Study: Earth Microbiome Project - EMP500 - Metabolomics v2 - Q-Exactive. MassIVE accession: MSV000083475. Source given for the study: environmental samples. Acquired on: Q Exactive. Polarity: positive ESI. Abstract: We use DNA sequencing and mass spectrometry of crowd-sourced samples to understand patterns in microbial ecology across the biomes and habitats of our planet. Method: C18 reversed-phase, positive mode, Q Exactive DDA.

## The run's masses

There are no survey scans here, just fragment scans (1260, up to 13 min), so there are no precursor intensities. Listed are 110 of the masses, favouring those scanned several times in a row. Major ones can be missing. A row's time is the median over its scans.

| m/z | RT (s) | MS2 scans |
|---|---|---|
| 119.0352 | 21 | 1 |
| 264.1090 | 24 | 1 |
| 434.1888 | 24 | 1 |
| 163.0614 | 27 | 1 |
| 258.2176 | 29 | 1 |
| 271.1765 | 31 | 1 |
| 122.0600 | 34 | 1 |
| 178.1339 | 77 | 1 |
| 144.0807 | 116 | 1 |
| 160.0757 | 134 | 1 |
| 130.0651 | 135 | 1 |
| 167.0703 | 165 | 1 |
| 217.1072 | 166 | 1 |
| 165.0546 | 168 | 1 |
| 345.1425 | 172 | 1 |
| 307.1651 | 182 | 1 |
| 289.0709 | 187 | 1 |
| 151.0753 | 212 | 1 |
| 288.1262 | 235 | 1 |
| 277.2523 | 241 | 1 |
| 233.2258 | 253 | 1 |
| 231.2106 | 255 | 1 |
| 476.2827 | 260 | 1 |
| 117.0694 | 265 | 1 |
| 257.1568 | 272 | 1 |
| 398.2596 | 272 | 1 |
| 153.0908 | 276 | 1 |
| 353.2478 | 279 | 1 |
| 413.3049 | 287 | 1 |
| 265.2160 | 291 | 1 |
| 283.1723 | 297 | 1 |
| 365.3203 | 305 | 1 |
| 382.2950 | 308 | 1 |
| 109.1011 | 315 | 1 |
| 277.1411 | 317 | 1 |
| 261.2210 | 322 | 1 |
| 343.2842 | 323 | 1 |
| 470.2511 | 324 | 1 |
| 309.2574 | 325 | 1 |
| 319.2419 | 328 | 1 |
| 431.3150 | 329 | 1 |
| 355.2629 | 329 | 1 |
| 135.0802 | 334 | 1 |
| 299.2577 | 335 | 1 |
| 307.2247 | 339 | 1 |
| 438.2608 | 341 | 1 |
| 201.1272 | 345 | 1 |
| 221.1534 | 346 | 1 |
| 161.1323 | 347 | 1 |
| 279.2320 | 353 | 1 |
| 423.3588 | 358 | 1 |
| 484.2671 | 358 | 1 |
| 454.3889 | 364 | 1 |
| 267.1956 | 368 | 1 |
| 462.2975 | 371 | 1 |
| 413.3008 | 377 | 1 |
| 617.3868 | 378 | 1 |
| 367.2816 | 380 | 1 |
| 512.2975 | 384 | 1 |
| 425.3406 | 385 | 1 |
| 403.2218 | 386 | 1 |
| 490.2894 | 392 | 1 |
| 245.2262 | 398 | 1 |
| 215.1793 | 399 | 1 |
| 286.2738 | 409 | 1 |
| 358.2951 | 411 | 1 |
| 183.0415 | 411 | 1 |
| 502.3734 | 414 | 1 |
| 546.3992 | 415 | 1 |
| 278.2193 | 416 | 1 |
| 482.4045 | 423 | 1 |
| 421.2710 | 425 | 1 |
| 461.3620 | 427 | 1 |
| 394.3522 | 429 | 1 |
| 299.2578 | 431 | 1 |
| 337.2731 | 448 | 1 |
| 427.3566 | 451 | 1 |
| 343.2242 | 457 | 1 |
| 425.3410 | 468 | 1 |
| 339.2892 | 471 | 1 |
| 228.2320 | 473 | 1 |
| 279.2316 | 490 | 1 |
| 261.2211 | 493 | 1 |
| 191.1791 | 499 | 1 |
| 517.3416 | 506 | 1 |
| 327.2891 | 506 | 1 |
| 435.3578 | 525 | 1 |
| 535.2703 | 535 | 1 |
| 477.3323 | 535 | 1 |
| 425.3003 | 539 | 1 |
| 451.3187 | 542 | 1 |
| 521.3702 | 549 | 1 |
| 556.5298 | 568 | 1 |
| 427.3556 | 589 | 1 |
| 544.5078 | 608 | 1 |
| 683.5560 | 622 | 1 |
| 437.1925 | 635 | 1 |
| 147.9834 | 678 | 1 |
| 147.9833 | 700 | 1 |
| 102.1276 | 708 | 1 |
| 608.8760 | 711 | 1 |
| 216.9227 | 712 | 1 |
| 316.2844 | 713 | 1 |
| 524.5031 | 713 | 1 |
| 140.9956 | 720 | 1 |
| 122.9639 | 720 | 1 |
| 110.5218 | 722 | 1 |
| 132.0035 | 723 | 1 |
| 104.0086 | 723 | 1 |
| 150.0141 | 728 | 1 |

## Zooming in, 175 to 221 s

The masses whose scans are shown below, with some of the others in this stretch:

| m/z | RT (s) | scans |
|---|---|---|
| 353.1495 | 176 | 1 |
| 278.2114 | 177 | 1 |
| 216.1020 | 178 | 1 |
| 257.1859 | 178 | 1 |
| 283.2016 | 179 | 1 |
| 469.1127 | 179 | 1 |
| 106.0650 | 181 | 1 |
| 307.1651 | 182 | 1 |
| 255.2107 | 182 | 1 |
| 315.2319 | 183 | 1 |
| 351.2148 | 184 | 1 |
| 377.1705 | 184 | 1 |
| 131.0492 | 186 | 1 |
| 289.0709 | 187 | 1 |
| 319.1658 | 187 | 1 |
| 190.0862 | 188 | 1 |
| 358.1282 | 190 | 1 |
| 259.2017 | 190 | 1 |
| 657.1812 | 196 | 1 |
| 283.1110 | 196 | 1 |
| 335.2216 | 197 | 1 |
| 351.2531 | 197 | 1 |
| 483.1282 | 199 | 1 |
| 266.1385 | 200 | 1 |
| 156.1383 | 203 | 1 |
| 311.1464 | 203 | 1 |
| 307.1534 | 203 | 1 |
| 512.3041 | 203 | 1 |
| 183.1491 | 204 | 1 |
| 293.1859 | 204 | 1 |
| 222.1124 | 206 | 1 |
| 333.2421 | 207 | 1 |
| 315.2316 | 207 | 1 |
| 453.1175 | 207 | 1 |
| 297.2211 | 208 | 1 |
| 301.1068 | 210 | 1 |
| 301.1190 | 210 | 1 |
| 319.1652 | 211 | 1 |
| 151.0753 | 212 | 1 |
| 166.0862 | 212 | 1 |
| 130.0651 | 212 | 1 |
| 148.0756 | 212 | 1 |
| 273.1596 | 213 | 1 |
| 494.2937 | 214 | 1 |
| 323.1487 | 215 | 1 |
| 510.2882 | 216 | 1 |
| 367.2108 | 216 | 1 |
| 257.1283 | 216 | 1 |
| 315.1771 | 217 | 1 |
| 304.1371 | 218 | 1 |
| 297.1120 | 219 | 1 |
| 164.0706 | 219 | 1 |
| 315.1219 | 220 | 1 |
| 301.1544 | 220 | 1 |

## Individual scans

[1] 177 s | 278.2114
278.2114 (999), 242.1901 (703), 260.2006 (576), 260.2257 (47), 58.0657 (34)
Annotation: C17H28NO2+; most likely C17H27NO2 as [M+H]+. No structure assigned. Estimated probability 0.79.
Candidates for C17H27NO2 [M+H]+, with the chance of each:
- 0.10 CC1=CC(=O)C23CCCN(C)CCCC2C(O)CC3C1
- 0.07 CC1CC(=O)C23CCCN(C)CCC=C2C(O)CC3C1
- 0.04 CC1CC(O)C23CC4CN(C)CCC4C2C(=O)CC3C1
- 0.03 CC1=CC(O)C23CCCN(C)CCC=C2C(O)CC3C1 (in silico)
- 0.76 other
Fragment ions:
- 58.0657 = C3H8N+
- 242.1901 = C17H24N+ (2 H2O lost)
- 260.2006 = C17H26NO+ (H2O lost)
- 278.2114 = C17H28NO2+ precursor

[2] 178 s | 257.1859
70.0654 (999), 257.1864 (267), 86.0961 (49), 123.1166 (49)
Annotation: C13H25N2O3+; most likely C13H24N2O3 as [M+H]+. No structure assigned. Estimated probability 0.76. Class: Carboxylic acids and derivatives.
Candidates for C13H24N2O3 [M+H]+, with the chance of each:
- 0.11 CC(C)CC(CNC(=O)C1CCCN1)CC(=O)O
- 0.06 CCOC(=O)C(NC(=O)C1CCCN1)C(C)CC (in silico)
- 0.83 other
Fragment ions:
- 70.0654 = C4H8N+ (C9H17NO3 lost)
- 86.0961 = C5H12N+ (C8H13NO3 lost)
- 123.1166 = C9H15+ (C4H10N2O3 lost)
- 257.1864 = C13H25N2O3+ precursor

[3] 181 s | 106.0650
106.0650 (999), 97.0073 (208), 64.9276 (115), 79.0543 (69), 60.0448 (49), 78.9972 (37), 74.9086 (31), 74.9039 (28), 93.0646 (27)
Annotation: The ion is C7H8N+.

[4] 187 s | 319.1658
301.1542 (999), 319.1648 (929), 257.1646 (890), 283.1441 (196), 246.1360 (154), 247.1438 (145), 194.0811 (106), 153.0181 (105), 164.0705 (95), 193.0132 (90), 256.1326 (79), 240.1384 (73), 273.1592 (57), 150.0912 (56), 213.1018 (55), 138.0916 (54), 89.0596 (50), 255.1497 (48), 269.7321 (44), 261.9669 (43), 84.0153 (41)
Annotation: Tentative composition C17H23N2O4+. Estimated probability 0.53.
Candidates for C17H22N2O4 [M+H]+, with the chance of each:
- 0.15 CCc1c(Cc2[nH]c(C(=O)O)c(C)c2CC)[nH]c(C(=O)O)c1C
- 0.04 Cc1[nH]c(C(=O)O)c(C)c1CCCc1c(C)[nH]c(C(=O)O)c1C
- 0.81 other
Fragment ions:
- 138.0916 = C8H12NO+ (C9H11NO3 lost)
- 150.0912 = C9H12NO+ (C8H11NO3 lost)
- 153.0181 = C7H5O4+ (C10H18N2 lost)
- 164.0705 = C9H10NO2+ (C8H13NO2 lost)
- 194.0811 = C10H12NO3+ (C7H11NO lost)
- 213.1018 = C13H13N2O+ (C4H10O3 lost)
- 240.1384 = C16H18NO+ (CH5NO3 lost)
- 246.1360 = C14H18N2O2+•
- 247.1438 = C14H19N2O2+ (C3H4O2 lost)
- 255.1497 = C16H19N2O+ (CH2O2 + H2O lost)
- 256.1326 = C16H18NO2+ (CH5NO2 lost)
- 257.1646 = C16H21N2O+ (CH2O3 lost)
- 273.1592 = C16H21N2O2+ (CH2O2 lost)
- 283.1441 = C17H19N2O2+ (2 H2O lost)
- 301.1542 = C17H21N2O3+ (H2O lost)
- 319.1648 = C17H23N2O4+ precursor

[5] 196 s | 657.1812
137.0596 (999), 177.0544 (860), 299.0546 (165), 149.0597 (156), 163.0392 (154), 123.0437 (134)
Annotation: The ion is C32H33O15+. Estimated probability 0.96.
Fragment ions:
- 123.0437 = C7H7O2+
- 137.0596 = C8H9O2+
- 149.0597 = C9H9O2+
- 163.0392 = C9H7O3+
- 177.0544 = C10H9O3+
- 299.0546 = C16H11O6+

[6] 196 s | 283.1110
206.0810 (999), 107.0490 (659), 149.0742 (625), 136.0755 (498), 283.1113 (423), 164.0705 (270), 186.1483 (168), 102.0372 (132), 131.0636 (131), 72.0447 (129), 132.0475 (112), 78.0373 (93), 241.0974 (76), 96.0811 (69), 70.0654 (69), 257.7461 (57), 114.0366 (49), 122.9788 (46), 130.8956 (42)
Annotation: C13H19N2O3S+; most likely C13H18N2O3S as [M+H]+. No structure assigned. Estimated probability 0.98.
Candidates for C13H18N2O3S [M+H]+, with the chance of each:
- 0.12 O=C(CCN=C(O)Cc1ccc(O)cc1)NCCS (in silico)
- 0.88 other
Fragment ions:
- 70.0654 = C4H8N+
- 72.0447 = C3H6NO+
- 78.0373 = C2H8NS+
- 96.0811 = C6H10N+ (C7H9NO3S lost)
- 102.0372 = C4H8NS+ (C9H11NO3 lost)
- 107.0490 = C7H7O+ (C6H12N2O2S lost)
- 114.0366 = C5H8NS+ (C8H11NO3 lost)
- 131.0636 = C5H11N2S+ (C8H8O3 lost)
- 132.0475 = C5H10NOS+ (C8H9NO2 lost)
- 136.0755 = C8H10NO+ (C5H9NO2S lost)
- 149.0742 = C5H13N2OS+ (C8H6O2 lost)
- 164.0705 = C9H10NO2+ (C4H9NOS lost)
- 206.0810 = C11H12NO3+ (C2H7NS lost)
- 283.1113 = C13H19N2O3S+ precursor

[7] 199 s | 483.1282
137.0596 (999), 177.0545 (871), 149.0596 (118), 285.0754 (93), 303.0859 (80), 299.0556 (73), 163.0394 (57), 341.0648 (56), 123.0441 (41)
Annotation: C25H23O10+; most likely C25H22O10 as [M+H]+. No structure assigned. Estimated probability 0.96.
Fragment ions:
- 123.0441 = C7H7O2+
- 137.0596 = C8H9O2+
- 149.0596 = C9H9O2+
- 163.0394 = C9H7O3+
- 177.0545 = C10H9O3+
- 285.0754 = C16H13O5+ (C9H10O5 lost)
- 299.0556 = C16H11O6+ (C9H12O4 lost)
- 303.0859 = C16H15O6+ (C9H8O4 lost)
- 341.0648 = C18H13O7+ (C7H10O3 lost)

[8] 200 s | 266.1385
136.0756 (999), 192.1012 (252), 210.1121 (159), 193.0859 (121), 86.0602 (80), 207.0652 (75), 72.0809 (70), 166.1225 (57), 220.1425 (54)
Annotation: The ion is C14H20NO4+. Estimated probability 0.99. Class: Carboxylic acids and derivatives.
Fragment ions:
- 72.0809 = C4H10N+ (C10H10O4 lost)
- 86.0602 = C4H8NO+ (C10H12O3 lost)
- 136.0756 = C8H10NO+ (C6H10O3 lost)
- 166.1225 = C10H16NO+ (C4H4O3 lost)
- 192.1012 = C11H14NO2+ (C3H6O2 lost)
- 193.0859 = C11H13O3+ (C3H7NO lost)
- 207.0652 = C11H11O4+ (C3H9N lost)
- 210.1121 = C11H16NO3+ (C3H4O lost)

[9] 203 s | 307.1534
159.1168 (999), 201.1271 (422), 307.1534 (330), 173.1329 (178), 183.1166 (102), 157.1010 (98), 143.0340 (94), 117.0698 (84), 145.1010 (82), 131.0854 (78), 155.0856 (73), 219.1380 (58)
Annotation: The ion is C17H23O5+. Estimated probability 0.99. Class: Prenol lipids.
Fragment ions:
- 117.0698 = C9H9+ (C8H14O5 lost)
- 131.0854 = C10H11+ (C7H12O5 lost)
- 143.0340 = C6H7O4+ (C11H16O lost)
- 145.1010 = C11H13+ (C6H10O5 lost)
- 155.0856 = C12H11+ (C5H12O5 lost)
- 157.1010 = C12H13+ (C5H10O5 lost)
- 159.1168 = C12H15+ (C5H8O5 lost)
- 173.1329 = C13H17+ (C4H6O5 lost)
- 183.1166 = C14H15+ (C3H8O5 lost)
- 201.1271 = C14H17O+ (C3H6O4 lost)
- 219.1380 = C14H19O2+ (C3H4O3 lost)
- 307.1534 = C17H23O5+ precursor

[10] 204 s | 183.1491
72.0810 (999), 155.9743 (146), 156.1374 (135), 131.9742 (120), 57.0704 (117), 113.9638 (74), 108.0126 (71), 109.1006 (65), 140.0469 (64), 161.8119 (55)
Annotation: C10H19N2O+; most likely C10H18N2O as [M+H]+. No structure assigned. Estimated probability 0.92.
Fragment ions:
- 57.0704 = C4H9+ (C6H10N2O lost)
- 72.0810 = C4H10N+ (C6H9NO lost)
- 109.1006 = C8H13+ (C2H6N2O lost)
- 156.1374 = C9H18NO+ (HCN lost)

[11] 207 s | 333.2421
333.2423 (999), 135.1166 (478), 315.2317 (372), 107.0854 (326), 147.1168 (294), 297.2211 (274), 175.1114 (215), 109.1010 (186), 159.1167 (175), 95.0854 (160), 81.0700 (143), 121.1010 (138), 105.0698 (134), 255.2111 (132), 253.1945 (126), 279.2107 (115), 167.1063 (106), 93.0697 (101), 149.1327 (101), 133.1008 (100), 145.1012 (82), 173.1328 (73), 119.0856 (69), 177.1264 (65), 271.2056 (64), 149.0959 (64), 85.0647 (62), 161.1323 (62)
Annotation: Formula C21H32O3, ion [M+H]+. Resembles Alfaxalone (CC(=O)C1CCC2C3CCC4CC(O)CCC4(C)C3C(=O)CC12C) but not peak for peak; possibly an isomer.
Fragment ions:
- 81.0700 = C6H9+
- 85.0647 = C5H9O+
- 93.0697 = C7H9+
- 95.0854 = C7H11+
- 105.0698 = C8H9+
- 107.0854 = C8H11+
- 109.1010 = C8H13+
- 119.0856 = C9H11+
- 121.1010 = C9H13+
- 133.1008 = C10H13+
- 135.1166 = C10H15+ (C11H18O3 lost)
- 145.1012 = C11H13+ (C10H20O3 lost)
- 147.1168 = C11H15+ (C10H18O3 lost)
- 149.0959 = C10H13O+ (C11H20O2 lost)
- 149.1327 = C11H17+ (C10H16O3 lost)
- 159.1167 = C12H15+ (C9H18O3 lost)
- 173.1328 = C13H17+ (C8H16O3 lost)
- 255.2111 = C19H27+ (C2H6O3 lost)
- 279.2107 = C21H27+ (3 H2O lost)
- 297.2211 = C21H29O+ (2 H2O lost)
- 315.2317 = C21H31O2+ (H2O lost)
- 333.2423 = C21H33O3+ precursor

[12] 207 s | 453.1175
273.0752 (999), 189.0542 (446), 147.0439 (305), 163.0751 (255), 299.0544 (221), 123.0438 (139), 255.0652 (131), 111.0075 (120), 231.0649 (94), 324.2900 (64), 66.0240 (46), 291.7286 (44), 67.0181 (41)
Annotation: Tentative composition C24H21O9+. Estimated probability 0.77.
Fragment ions:
- 67.0181 = C4H3O+
- 111.0075 = C5H3O3+
- 123.0438 = C7H7O2+
- 147.0439 = C9H7O2+
- 163.0751 = C10H11O2+
- 189.0542 = C11H9O3+
- 231.0649 = C13H11O4+
- 255.0652 = C15H11O4+ (C9H10O5 lost)
- 273.0752 = C15H13O5+ (C9H8O4 lost)
- 299.0544 = C16H11O6+ (C8H10O3 lost)

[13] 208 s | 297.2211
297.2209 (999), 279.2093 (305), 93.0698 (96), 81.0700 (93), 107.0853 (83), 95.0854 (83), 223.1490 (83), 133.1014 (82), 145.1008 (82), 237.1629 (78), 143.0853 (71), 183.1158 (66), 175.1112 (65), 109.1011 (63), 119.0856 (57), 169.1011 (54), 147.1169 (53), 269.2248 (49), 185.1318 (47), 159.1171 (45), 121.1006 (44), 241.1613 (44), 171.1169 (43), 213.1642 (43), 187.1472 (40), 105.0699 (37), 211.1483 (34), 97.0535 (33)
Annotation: Appears at about the same time as scan 11, and the two masses fit one molecule, C21H32O3, as [M+H]+ there and [M+H-2H2O]+ here. The ion is then C21H29O+.
Candidates, with the chance of each:
- 0.18 Alfaxalone, CC(=O)C1CCC2C3CCC4CC(O)CCC4(C)C3C(=O)CC12C as [M+H-2H2O]+
- 0.04 C=C1CC2C3CC=C4C=C(C)CCC4(C)C3CCC2(C)C1=O as [M+H]+
- 0.04 CC(=O)C1=CCC2C3CC=C4C=CCCC4(C)C3CCC12C as [M+H]+
- 0.03 CC=C1C(=O)CC2C3CC=C4CC(O)CCC4(C)C3CCC12C as [M+H-H2O]+
- 0.71 other
Fragment ions:
- 81.0700 = C6H9+
- 93.0698 = C7H9+
- 95.0854 = C7H11+
- 105.0699 = C8H9+ (C13H20O lost)
- 107.0853 = C8H11+ (C13H18O lost)
- 109.1011 = C8H13+ (C13H16O lost)
- 119.0856 = C9H11+ (C12H18O lost)
- 121.1006 = C9H13+ (C12H16O lost)
- 133.1014 = C10H13+ (C11H16O lost)
- 143.0853 = C11H11+ (C10H18O lost)
- 145.1008 = C11H13+ (C10H16O lost)
- 147.1169 = C11H15+ (C10H14O lost)
- 159.1171 = C12H15+ (C9H14O lost)
- 169.1011 = C13H13+ (C8H16O lost)
- 171.1169 = C13H15+ (C8H14O lost)
- 175.1112 = C12H15O+ (C9H14 lost)
- 183.1158 = C14H15+ (C7H14O lost)
- 185.1318 = C14H17+ (C7H12O lost)
- 187.1472 = C14H19+ (C7H10O lost)
- 211.1483 = C16H19+ (C5H10O lost)
- 213.1642 = C16H21+ (C5H8O lost)
- 237.1629 = C18H21+ (C3H8O lost)
- 297.2209 = C21H29O+ precursor

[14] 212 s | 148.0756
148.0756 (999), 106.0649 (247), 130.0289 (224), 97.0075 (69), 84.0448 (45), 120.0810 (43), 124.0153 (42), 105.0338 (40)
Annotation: The ion is C9H10NO+. Estimated probability 1.00.
Candidates for C9H11NO2 [M+H-H2O]+, with the chance of each:
- 0.23 3-(4-Aminophenyl)propionic acid, Nc1ccc(CCC(=O)O)cc1
- 0.77 other
Fragment ions:
- 84.0448 = C4H6NO+ (C5H4 lost)
- 105.0338 = C7H5O+ (C2H5N lost)
- 106.0649 = C7H8N+ (C2H2O lost)
- 120.0810 = C8H10N+ (CO lost)
- 148.0756 = C9H10NO+ precursor

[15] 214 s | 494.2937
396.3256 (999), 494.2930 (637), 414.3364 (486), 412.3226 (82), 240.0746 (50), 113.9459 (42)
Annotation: C27H44NO5S+; most likely C27H43NO5S as [M+H]+. No structure assigned. Estimated probability 0.75.
Fragment ions:
- 396.3256 = C27H42NO+ (H2O4S lost)
- 414.3364 = C27H44NO2+ (SO3 lost)
- 494.2930 = C27H44NO5S+ precursor

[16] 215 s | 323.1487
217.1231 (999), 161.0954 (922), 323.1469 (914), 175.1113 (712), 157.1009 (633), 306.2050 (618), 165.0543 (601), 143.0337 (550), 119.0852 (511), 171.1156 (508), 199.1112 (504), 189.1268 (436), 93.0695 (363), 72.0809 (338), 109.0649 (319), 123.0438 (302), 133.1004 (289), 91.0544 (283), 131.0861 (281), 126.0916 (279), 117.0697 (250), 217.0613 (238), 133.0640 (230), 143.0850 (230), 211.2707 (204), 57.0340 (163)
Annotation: C17H23O6+; most likely C17H22O6 as [M+H]+. No structure assigned. Estimated probability 0.82.
Candidates for C17H22O6 [M+H]+, with the chance of each:
- 0.06 CC(=O)OC1CC2(C)C(=O)C=CC3C(C)C(=O)OC3C2C1(C)O
- 0.05 CC(=O)OC1C2CC3(CCC4C(C)C(=O)OC4C3C1C)C(=O)O2
- 0.05 C=C1C(=O)OCC2(CC)CC(OC(C)=O)C3C(C)C(=O)OC3C12
- 0.04 CC(=O)OC1CC(=O)C(C)=C2C3OC(=O)C(C)(O)C3CCC21C
- 0.04 CC(=O)OC1C2(C)C(C)CCC(=O)C2CC23OC(=O)C(C)C12O3
- 0.76 other
Fragment ions:
- 57.0340 = C3H5O+
- 91.0544 = C7H7+
- 93.0695 = C7H9+
- 109.0649 = C7H9O+
- 117.0697 = C9H9+
- 119.0852 = C9H11+
- 123.0438 = C7H7O2+
- 131.0861 = C10H11+ (C7H12O6 lost)
- 133.0640 = C9H9O+ (C8H14O5 lost)
- 133.1004 = C10H13+ (C7H10O6 lost)
- 143.0337 = C6H7O4+ (C11H16O2 lost)
- 143.0850 = C11H11+ (C6H12O6 lost)
- 157.1009 = C12H13+ (C5H10O6 lost)
- 161.0954 = C11H13O+ (C6H10O5 lost)
- 165.0543 = C9H9O3+ (C8H14O3 lost)
- 175.1113 = C12H15O+ (C5H8O5 lost)
- 189.1268 = C13H17O+ (C4H6O5 lost)
- 199.1112 = C14H15O+ (C3H8O5 lost)
- 217.1231 = C14H17O2+ (C3H6O4 lost)
- 323.1469 = C17H23O6+ precursor

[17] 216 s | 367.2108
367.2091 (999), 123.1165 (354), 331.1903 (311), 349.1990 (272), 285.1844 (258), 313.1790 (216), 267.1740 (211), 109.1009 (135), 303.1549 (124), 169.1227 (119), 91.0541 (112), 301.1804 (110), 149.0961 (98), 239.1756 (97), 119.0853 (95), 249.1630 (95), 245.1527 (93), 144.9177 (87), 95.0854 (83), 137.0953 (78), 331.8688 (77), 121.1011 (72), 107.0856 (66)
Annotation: The ion is C20H31O6+. Estimated probability 0.97.
Candidates for C20H30O6 [M+H]+, with the chance of each:
- 0.06 C=C1C2CCC3C45COC(O)(C(O)C4C(C)(C)CCC5O)C3(C1O)C2O
- 0.05 CC1CCC2(C)C(CC(O)C(O)C23CO3)C1(C)CCC1=CC(=O)OC1O
- 0.89 other
Fragment ions:
- 91.0541 = C7H7+
- 95.0854 = C7H11+
- 107.0856 = C8H11+
- 109.1009 = C8H13+
- 119.0853 = C9H11+
- 121.1011 = C9H13+
- 123.1165 = C9H15+
- 137.0953 = C9H13O+
- 149.0961 = C10H13O+
- 169.1227 = C10H17O2+ (C10H14O4 lost)
- 245.1527 = C16H21O2+ (C4H10O4 lost)
- 249.1630 = C19H21+
- 267.1740 = C19H23O+
- 285.1844 = C19H25O2+
- 301.1804 = C19H25O3+
- 313.1790 = C20H25O3+ (3 H2O lost)
- 331.1903 = C20H27O4+ (2 H2O lost)
- 367.2091 = C20H31O6+ precursor

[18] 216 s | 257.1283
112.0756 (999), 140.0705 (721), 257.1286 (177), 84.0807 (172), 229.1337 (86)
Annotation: The ion is C15H17N2O2+. Estimated probability 1.00.
Fragment ions:
- 84.0807 = C5H10N+ (C10H7NO2 lost)
- 112.0756 = C6H10NO+ (C9H7NO lost)
- 140.0705 = C7H10NO2+ (C8H7N lost)
- 229.1337 = C14H17N2O+ (CO lost)
- 257.1286 = C15H17N2O2+ precursor

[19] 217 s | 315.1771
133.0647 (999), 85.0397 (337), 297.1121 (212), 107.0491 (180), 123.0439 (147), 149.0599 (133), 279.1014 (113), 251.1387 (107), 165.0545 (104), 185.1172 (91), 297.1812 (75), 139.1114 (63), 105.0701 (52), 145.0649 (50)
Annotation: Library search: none. Ranked ion formulas (unconfirmed): C12H23N6O4+ 0.20. Fragments with one fitting formula: 139.1114 C9H15O+, 107.0491 C7H7O+, 105.0701 C8H9+, 85.0397 C3H5N2O+.

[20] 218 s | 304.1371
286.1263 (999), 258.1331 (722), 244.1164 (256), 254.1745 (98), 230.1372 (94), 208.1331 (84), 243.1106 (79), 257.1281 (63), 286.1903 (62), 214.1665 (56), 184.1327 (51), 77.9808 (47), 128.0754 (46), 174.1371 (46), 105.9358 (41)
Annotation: Tentative composition C16H19N2O4+. What was isolated is the M+1 isotope of that ion.

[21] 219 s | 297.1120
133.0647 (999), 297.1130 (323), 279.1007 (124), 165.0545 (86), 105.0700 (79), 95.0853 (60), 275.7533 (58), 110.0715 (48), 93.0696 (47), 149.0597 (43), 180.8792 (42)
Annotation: The ion is C18H17O4+. Estimated probability 1.00.
Fragment ions:
- 93.0696 = C7H9+
- 95.0853 = C7H11+
- 105.0700 = C8H9+ (C10H8O4 lost)
- 133.0647 = C9H9O+ (C9H8O3 lost)
- 149.0597 = C9H9O2+ (C9H8O2 lost)
- 165.0545 = C9H9O3+ (C9H8O lost)
- 279.1007 = C18H15O3+ (H2O lost)
- 297.1130 = C18H17O4+ precursor

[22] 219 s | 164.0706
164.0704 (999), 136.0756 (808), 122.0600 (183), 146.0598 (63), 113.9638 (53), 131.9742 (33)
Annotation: The ion is C9H10NO2+. Estimated probability 0.99.
Fragment ions:
- 122.0600 = C7H8NO+ (C2H2O lost)
- 136.0756 = C8H10NO+ (CO lost)
- 146.0598 = C9H8NO+ (H2O lost)
- 164.0704 = C9H10NO2+ precursor

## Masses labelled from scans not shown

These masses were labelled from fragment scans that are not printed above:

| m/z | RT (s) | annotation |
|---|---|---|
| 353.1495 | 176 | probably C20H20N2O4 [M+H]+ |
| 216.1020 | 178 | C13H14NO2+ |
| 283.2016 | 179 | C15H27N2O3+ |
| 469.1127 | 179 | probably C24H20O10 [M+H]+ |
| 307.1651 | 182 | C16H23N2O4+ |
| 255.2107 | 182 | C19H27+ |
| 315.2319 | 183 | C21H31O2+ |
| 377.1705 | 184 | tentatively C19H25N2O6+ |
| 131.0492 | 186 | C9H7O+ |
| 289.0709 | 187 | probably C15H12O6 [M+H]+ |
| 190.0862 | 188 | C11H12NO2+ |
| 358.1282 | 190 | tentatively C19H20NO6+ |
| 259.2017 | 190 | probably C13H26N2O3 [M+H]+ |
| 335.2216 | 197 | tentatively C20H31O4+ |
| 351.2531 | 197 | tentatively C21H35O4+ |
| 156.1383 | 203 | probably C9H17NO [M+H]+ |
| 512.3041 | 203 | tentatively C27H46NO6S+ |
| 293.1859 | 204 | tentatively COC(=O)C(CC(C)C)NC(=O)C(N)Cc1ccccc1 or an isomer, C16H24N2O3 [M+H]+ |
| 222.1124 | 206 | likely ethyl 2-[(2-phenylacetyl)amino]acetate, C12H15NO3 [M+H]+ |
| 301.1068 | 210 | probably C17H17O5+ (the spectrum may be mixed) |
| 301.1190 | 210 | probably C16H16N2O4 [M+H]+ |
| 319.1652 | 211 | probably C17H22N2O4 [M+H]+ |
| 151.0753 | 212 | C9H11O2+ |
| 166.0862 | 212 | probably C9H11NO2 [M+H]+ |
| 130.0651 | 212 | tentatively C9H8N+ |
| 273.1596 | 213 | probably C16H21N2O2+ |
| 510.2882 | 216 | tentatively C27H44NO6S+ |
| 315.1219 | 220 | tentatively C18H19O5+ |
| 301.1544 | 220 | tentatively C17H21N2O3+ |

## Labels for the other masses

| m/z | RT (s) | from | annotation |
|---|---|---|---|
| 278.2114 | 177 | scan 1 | probably C17H27NO2 [M+H]+ |
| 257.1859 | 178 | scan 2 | probably C13H24N2O3 [M+H]+ |
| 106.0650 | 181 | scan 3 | probably C7H8N+ |
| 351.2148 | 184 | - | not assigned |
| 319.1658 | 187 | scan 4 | tentatively C17H23N2O4+ |
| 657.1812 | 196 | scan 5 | C32H33O15+ |
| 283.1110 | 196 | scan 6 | probably C13H18N2O3S [M+H]+ |
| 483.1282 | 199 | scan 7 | probably C25H22O10 [M+H]+ |
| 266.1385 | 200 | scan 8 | C14H20NO4+ |
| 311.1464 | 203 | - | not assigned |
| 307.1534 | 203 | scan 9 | C17H23O5+ |
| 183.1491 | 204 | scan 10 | probably C10H18N2O [M+H]+ |
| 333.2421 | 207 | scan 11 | tentatively Alfaxalone or an isomer, C21H32O3 [M+H]+ |
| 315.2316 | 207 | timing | probably [M+H-H2O]+ of the molecule that gives 333.2421 (tentatively Alfaxalone or an isomer) |
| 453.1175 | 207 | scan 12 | tentatively C24H21O9+ |
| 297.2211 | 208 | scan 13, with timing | probably [M+H-2H2O]+ of the molecule that gives 333.2421 (tentatively Alfaxalone or an isomer) |
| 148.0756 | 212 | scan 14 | C9H10NO+ |
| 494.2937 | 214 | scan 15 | probably C27H43NO5S [M+H]+ |
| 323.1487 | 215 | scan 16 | probably C17H22O6 [M+H]+ |
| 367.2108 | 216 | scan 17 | C20H31O6+ |
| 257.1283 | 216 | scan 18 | C15H17N2O2+ |
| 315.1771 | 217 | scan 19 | not assigned |
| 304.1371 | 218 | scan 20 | perhaps an isotope peak of C16H19N2O4+ |
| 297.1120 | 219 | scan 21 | C18H17O4+ |
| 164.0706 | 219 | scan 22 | C9H10NO2+ |

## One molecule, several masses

- At 207 s, 3 masses probably come from one molecule, tentatively Alfaxalone or an isomer (C21H32O3): 333.2421 [M+H]+, 315.2316 [M+H-H2O]+ and 297.2211 [M+H-2H2O]+.